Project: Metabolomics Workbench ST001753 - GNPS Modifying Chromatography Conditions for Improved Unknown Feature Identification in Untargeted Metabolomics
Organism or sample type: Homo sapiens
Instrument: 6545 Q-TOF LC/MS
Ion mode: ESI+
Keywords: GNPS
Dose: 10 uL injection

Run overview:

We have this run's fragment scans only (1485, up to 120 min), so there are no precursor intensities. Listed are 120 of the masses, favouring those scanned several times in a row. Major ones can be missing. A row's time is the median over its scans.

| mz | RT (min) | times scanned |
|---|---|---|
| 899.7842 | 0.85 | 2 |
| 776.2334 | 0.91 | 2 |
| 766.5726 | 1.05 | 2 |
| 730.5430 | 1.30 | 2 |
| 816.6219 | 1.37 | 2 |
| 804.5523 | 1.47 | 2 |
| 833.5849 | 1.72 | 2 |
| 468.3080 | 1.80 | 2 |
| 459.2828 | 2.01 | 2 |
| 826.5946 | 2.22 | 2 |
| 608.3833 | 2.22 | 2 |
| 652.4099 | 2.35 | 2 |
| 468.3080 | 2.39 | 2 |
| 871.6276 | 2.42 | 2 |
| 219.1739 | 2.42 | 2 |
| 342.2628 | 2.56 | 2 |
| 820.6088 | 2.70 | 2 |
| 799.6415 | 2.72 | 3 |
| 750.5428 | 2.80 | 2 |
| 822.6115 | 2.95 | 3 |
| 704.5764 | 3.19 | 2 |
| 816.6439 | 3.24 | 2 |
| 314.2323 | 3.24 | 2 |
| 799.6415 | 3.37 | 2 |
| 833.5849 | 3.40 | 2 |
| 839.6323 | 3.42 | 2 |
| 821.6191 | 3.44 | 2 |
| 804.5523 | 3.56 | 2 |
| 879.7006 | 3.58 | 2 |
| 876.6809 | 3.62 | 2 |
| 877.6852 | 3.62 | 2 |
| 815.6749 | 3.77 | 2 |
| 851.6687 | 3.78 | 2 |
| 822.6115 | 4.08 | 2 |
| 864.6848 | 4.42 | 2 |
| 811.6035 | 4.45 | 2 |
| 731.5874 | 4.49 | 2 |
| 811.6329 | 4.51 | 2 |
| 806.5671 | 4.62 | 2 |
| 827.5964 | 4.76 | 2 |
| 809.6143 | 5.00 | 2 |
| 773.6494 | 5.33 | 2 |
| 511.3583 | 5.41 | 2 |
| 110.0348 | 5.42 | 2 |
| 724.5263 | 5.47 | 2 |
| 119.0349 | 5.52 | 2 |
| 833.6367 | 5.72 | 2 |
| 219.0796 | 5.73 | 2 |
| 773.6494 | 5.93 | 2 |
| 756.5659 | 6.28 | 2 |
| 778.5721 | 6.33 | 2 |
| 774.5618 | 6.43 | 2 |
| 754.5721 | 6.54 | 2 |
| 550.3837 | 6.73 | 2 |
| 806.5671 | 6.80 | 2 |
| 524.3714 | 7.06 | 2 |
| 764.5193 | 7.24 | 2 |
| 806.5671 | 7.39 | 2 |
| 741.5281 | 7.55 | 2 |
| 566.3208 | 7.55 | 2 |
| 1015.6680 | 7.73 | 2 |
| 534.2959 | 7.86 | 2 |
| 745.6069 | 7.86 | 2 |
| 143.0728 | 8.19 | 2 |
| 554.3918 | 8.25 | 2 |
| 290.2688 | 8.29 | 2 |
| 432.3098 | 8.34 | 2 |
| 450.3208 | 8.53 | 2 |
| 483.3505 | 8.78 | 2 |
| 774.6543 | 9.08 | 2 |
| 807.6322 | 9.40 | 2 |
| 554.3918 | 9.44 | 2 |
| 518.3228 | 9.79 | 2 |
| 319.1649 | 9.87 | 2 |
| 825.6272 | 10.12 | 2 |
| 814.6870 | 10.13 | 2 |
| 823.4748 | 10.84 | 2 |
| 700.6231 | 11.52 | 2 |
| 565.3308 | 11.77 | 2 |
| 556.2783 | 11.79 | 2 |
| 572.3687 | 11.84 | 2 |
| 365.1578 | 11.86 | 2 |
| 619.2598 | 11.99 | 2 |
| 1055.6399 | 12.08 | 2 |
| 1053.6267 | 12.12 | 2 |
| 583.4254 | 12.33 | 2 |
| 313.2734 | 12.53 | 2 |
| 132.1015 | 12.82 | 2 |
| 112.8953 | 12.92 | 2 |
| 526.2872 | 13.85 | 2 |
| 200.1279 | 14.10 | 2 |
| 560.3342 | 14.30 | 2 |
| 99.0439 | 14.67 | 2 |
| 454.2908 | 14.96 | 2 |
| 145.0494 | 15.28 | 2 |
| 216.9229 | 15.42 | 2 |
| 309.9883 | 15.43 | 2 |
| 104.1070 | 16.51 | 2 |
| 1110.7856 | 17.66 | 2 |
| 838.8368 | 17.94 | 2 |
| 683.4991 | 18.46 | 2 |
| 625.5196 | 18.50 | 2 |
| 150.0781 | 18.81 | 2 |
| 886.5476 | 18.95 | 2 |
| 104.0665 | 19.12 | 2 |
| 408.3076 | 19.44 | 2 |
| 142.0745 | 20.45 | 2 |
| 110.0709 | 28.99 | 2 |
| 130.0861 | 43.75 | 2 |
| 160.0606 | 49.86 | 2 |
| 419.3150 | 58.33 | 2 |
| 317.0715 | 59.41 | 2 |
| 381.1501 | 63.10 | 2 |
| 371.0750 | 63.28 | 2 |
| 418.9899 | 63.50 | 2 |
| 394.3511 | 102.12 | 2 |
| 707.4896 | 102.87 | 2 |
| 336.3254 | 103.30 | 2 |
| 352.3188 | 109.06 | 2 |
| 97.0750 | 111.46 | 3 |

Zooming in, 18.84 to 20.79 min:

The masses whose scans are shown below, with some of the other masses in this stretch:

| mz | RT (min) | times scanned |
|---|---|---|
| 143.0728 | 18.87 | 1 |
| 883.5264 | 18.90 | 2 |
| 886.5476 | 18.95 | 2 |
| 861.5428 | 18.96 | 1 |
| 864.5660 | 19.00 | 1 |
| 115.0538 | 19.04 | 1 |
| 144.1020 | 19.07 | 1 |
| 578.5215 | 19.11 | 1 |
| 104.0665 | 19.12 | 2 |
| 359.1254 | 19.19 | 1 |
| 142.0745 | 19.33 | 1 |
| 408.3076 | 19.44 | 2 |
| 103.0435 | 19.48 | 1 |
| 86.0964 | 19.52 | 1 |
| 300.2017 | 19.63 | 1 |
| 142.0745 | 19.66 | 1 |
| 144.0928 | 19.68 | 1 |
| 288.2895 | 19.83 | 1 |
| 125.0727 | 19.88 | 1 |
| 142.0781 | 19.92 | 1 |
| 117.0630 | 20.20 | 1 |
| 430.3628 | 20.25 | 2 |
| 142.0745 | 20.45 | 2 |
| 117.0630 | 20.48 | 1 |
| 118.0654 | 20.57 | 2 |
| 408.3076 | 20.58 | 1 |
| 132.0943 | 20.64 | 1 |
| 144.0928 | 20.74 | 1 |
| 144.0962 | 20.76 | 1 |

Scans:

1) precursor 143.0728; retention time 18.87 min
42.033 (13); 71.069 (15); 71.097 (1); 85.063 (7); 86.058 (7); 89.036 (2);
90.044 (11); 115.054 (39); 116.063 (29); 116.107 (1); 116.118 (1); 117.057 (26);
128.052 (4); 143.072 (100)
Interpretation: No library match. Formula: undetermined. Losses from the precursor: HCN to 116.063. Fragments with one fitting formula: 115.054 C9H7+.

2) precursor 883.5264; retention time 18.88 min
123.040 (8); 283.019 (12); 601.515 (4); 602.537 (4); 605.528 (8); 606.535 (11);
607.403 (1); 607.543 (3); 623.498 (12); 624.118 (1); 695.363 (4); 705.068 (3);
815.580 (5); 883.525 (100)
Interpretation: Ion formula probably C45H81NaO13P+.
Fragment ions: 283.019 C6H13NaO9P+; 601.515 C37H70NaO4+; 883.525 C45H81NaO13P+ precursor

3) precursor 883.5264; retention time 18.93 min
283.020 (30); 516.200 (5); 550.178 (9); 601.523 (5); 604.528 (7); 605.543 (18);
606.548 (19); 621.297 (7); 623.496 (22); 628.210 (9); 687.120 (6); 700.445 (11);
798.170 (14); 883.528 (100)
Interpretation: Ion formula probably C45H81NaO13P+.

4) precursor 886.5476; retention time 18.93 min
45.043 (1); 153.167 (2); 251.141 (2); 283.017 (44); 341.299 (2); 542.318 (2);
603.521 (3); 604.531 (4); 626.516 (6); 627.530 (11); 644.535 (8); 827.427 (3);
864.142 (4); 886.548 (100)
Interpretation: Ion formula probably C45H83NaO13P+. What was isolated is the M+1 isotope of that ion.

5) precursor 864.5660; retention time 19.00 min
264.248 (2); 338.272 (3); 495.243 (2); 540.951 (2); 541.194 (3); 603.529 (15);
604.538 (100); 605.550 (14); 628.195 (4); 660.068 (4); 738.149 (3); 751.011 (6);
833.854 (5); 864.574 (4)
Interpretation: Ion formula probably C45H84O13P+. What was isolated is the M+1 isotope of that ion.

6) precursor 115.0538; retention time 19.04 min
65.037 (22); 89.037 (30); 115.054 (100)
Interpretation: Ion formula probably C9H7+. May be an in-source fragment.

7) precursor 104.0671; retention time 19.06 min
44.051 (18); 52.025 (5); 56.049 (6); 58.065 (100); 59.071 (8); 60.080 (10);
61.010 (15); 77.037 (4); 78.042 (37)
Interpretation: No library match. Formula: undetermined.

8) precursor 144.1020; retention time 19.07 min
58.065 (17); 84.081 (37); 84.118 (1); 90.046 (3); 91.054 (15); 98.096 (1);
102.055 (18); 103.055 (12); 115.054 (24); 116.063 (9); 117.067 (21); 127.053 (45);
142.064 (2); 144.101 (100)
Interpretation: Ion formula probably C7H14NO2+.

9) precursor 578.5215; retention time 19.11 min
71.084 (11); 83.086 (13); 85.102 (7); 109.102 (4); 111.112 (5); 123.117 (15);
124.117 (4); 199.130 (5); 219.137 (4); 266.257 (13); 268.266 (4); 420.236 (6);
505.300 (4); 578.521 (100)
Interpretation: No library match. Formula: undetermined. Fragments with one fitting formula: 123.117 C9H15+, 109.102 C8H13+, 85.102 C6H13+, 83.086 C6H11+.

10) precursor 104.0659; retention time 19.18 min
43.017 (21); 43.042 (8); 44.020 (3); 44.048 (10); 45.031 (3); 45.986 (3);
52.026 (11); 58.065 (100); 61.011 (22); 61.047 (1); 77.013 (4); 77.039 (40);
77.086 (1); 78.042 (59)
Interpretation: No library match. Formula: undetermined.

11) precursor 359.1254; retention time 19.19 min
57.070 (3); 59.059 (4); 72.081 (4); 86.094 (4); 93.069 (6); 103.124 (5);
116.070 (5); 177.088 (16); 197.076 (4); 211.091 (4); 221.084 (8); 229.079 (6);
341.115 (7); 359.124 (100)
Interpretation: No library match. Candidate ion formulas, none certain: C15H23N2O6S+, score 0.10; C16H16FN6O3+, score 0.09. Losses from the precursor: H2O to 341.115. Fragments with one fitting formula: 116.070 C5H10NO2+, 103.124 C5H15N2+, 72.081 C4H10N+, 57.070 C4H9+.

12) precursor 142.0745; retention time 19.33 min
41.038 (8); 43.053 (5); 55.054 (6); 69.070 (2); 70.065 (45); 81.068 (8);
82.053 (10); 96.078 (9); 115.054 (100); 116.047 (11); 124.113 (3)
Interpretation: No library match. Formula: undetermined. Fragments with one fitting formula: 70.065 C4H8N+. Often a marker: 70.065 (proline immonium); isomers are possible.

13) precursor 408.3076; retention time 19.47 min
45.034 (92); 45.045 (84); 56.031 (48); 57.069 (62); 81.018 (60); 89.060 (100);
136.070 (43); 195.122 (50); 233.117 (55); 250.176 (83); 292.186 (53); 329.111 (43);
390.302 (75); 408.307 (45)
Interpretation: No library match. Formula: undetermined. Fragments with one fitting formula: 89.060 C4H9O2+, 57.069 C4H9+, 45.034 C2H5O+. Often a marker: 89.060 (polyethylene glycol unit); isomers are possible.

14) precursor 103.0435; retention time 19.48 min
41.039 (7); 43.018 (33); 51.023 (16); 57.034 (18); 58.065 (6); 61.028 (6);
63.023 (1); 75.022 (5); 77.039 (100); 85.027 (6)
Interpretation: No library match. Formula: undetermined. Fragments with one fitting formula: 58.065 C3H8N+, 41.039 C3H5+.

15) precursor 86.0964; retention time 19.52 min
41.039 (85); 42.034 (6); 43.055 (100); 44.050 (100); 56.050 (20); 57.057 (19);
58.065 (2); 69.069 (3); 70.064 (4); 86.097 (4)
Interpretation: Composition C5H12N+; not identified further.
Fragment ions: 41.039 C3H5+ (loss of C2H7N); 42.034 C2H4N+ (loss of C3H8); 43.055 C3H7+ (loss of C2H5N); 44.050 C2H6N+ (loss of C3H6); 56.050 C3H6N+ (loss of C2H6); 70.064 C4H8N+ (loss of CH4); 86.097 C5H12N+ precursor

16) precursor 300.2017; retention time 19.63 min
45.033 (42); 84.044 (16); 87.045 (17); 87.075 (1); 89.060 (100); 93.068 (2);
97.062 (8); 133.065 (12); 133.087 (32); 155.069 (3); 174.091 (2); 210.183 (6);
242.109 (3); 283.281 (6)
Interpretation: Likely Hexaethylene glycol, OCCOCCOCCOCCOCCOCCO (C12H26O7, [M+NH4]+).
Ranked candidates for C12H26O7 [M+NH4]+: Hexaethylene glycol, OCCOCCOCCOCCOCCOCCO, p=0.87; something else, p=0.13
Fragment ions: 45.033 C2H5O+; 87.045 C4H7O2+; 89.060 C4H9O2+; 133.065 C9H9O+; 133.087 C6H13O3+

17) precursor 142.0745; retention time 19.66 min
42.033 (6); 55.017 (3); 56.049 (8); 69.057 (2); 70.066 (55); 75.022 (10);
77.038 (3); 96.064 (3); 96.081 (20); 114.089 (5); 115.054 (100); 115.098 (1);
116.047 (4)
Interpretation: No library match. Formula: undetermined. Fragments with one fitting formula: 96.081 C6H10N+.

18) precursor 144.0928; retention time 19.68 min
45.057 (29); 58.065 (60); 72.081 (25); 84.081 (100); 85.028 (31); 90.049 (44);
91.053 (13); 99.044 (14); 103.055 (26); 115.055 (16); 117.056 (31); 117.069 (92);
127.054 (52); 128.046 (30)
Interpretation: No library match. Formula: undetermined. Fragments with one fitting formula: 117.069 C9H9+, 115.055 C9H7+.

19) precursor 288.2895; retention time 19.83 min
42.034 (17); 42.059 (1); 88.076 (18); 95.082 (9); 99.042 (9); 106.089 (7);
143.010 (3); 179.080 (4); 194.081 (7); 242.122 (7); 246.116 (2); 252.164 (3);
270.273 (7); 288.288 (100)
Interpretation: Composition C17H38NO2+; not identified further.

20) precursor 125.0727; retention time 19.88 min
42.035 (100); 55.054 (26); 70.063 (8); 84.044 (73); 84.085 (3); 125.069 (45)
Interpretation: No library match. Formula: undetermined. Fragments with one fitting formula: 84.044 C4H6NO+. Often a marker: 84.044 (glutamate or glutamine fragment); isomers are possible.

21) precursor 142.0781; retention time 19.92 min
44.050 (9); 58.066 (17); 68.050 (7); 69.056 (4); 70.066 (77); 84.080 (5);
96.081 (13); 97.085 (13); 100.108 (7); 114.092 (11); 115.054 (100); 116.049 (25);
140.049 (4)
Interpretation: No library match. Formula: undetermined. Fragments with one fitting formula: 115.054 C9H7+.

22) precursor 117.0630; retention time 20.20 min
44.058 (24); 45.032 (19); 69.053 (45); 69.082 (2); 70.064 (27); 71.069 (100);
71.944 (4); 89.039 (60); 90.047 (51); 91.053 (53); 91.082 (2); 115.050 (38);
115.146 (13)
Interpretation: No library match. Formula: undetermined.

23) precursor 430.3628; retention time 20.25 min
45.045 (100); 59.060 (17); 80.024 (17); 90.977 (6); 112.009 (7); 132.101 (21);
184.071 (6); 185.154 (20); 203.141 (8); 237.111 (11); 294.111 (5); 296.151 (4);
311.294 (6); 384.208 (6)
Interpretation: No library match. Candidate ion formulas, none certain: C23H48N3O4+, score 0.35. Fragments with one fitting formula: 80.024 C3H2N3+, 59.060 C2H7N2+.

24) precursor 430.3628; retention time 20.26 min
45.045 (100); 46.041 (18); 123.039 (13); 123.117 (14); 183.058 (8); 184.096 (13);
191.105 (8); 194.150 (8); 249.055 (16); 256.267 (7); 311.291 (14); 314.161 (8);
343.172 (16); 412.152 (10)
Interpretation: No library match. Candidate ion formulas, none certain: C23H48N3O4+, score 0.10. Fragments with one fitting formula: 123.117 C9H15+.

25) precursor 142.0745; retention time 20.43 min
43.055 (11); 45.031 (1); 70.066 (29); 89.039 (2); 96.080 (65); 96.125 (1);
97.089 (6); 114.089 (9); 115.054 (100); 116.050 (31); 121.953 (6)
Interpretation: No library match. Formula: undetermined. Fragments with one fitting formula: 96.080 C6H10N+, 70.066 C4H8N+. Often a marker: 70.066 (proline immonium); isomers are possible.

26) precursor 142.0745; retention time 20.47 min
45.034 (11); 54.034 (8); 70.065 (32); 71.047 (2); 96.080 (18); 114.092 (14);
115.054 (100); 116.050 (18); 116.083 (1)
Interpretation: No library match. Formula: undetermined. Fragments with one fitting formula: 96.080 C6H10N+, 70.065 C4H8N+. Often a marker: 70.065 (proline immonium); isomers are possible.

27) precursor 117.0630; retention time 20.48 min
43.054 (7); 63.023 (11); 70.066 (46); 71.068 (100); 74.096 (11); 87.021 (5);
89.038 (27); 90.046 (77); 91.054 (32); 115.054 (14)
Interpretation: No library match. Formula: undetermined. Fragments with one fitting formula: 70.066 C4H8N+. Often a marker: 70.066 (proline immonium); isomers are possible.

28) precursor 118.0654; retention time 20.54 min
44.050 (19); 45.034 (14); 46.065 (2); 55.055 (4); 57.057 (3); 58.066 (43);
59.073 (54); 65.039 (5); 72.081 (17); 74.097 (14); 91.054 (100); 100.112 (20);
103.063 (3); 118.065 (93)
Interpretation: Composition C8H8N+; not identified further.

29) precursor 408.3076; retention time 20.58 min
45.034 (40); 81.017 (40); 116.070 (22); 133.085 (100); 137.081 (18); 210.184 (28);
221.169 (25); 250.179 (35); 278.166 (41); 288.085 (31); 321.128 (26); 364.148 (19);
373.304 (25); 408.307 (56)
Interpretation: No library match. Formula: undetermined. Fragments with one fitting formula: 116.070 C5H10NO2+, 45.034 C2H5O+.

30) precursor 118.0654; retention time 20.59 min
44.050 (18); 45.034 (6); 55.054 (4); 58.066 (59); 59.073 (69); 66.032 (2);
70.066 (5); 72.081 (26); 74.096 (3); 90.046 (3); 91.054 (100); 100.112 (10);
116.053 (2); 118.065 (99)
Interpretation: Composition C8H8N+; not identified further. May be an in-source fragment.

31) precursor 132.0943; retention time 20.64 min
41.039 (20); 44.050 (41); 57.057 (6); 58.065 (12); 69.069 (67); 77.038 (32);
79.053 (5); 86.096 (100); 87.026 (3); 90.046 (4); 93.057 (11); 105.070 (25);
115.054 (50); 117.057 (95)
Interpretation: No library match. Formula: undetermined. Fragments with one fitting formula: 105.070 C8H9+, 77.038 C6H5+.

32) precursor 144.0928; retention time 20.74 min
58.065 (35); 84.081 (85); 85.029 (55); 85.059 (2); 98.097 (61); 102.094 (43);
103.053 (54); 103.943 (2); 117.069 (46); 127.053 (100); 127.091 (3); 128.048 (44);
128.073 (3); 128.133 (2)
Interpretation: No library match. Formula: undetermined.

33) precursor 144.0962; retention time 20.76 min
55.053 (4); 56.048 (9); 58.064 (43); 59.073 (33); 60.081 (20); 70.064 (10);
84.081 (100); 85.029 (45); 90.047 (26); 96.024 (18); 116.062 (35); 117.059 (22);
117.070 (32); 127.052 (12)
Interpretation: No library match. Formula: undetermined.

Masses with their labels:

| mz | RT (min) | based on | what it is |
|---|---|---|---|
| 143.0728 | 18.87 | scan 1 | unlabelled |
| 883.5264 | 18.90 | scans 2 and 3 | tentatively C45H81NaO13P+ |
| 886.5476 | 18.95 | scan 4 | perhaps an isotope peak of C45H83NaO13P+ |
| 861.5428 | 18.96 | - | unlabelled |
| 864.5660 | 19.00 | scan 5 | perhaps an isotope peak of C45H84O13P+ |
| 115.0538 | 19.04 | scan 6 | tentatively C9H7+ |
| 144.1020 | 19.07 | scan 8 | tentatively C7H14NO2+ |
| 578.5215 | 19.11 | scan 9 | unlabelled |
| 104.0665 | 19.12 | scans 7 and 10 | unlabelled |
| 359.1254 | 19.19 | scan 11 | unlabelled |
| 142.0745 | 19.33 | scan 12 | unlabelled |
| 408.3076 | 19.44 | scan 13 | unlabelled |
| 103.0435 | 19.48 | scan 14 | unlabelled |
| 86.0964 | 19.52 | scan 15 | C5H12N+ |
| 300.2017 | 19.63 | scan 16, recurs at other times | likely Hexaethylene glycol, C12H26O7 [M+NH4]+, usually a lab contaminant (perhaps background, or a peak's tail) |
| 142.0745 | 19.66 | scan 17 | unlabelled |
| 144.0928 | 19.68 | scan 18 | unlabelled |
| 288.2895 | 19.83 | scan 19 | probably C17H38NO2+ |
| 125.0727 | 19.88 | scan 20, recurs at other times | unlabelled (perhaps background, or a peak's tail) |
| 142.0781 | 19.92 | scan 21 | unlabelled |
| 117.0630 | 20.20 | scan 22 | unlabelled |
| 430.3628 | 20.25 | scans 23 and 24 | unlabelled |
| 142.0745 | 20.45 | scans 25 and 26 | unlabelled |
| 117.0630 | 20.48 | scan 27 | unlabelled |
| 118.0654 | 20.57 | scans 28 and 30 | probably C8H8N+ |
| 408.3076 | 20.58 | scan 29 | unlabelled |
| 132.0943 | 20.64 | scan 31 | unlabelled |
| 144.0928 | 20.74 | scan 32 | unlabelled |
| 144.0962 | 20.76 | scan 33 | unlabelled |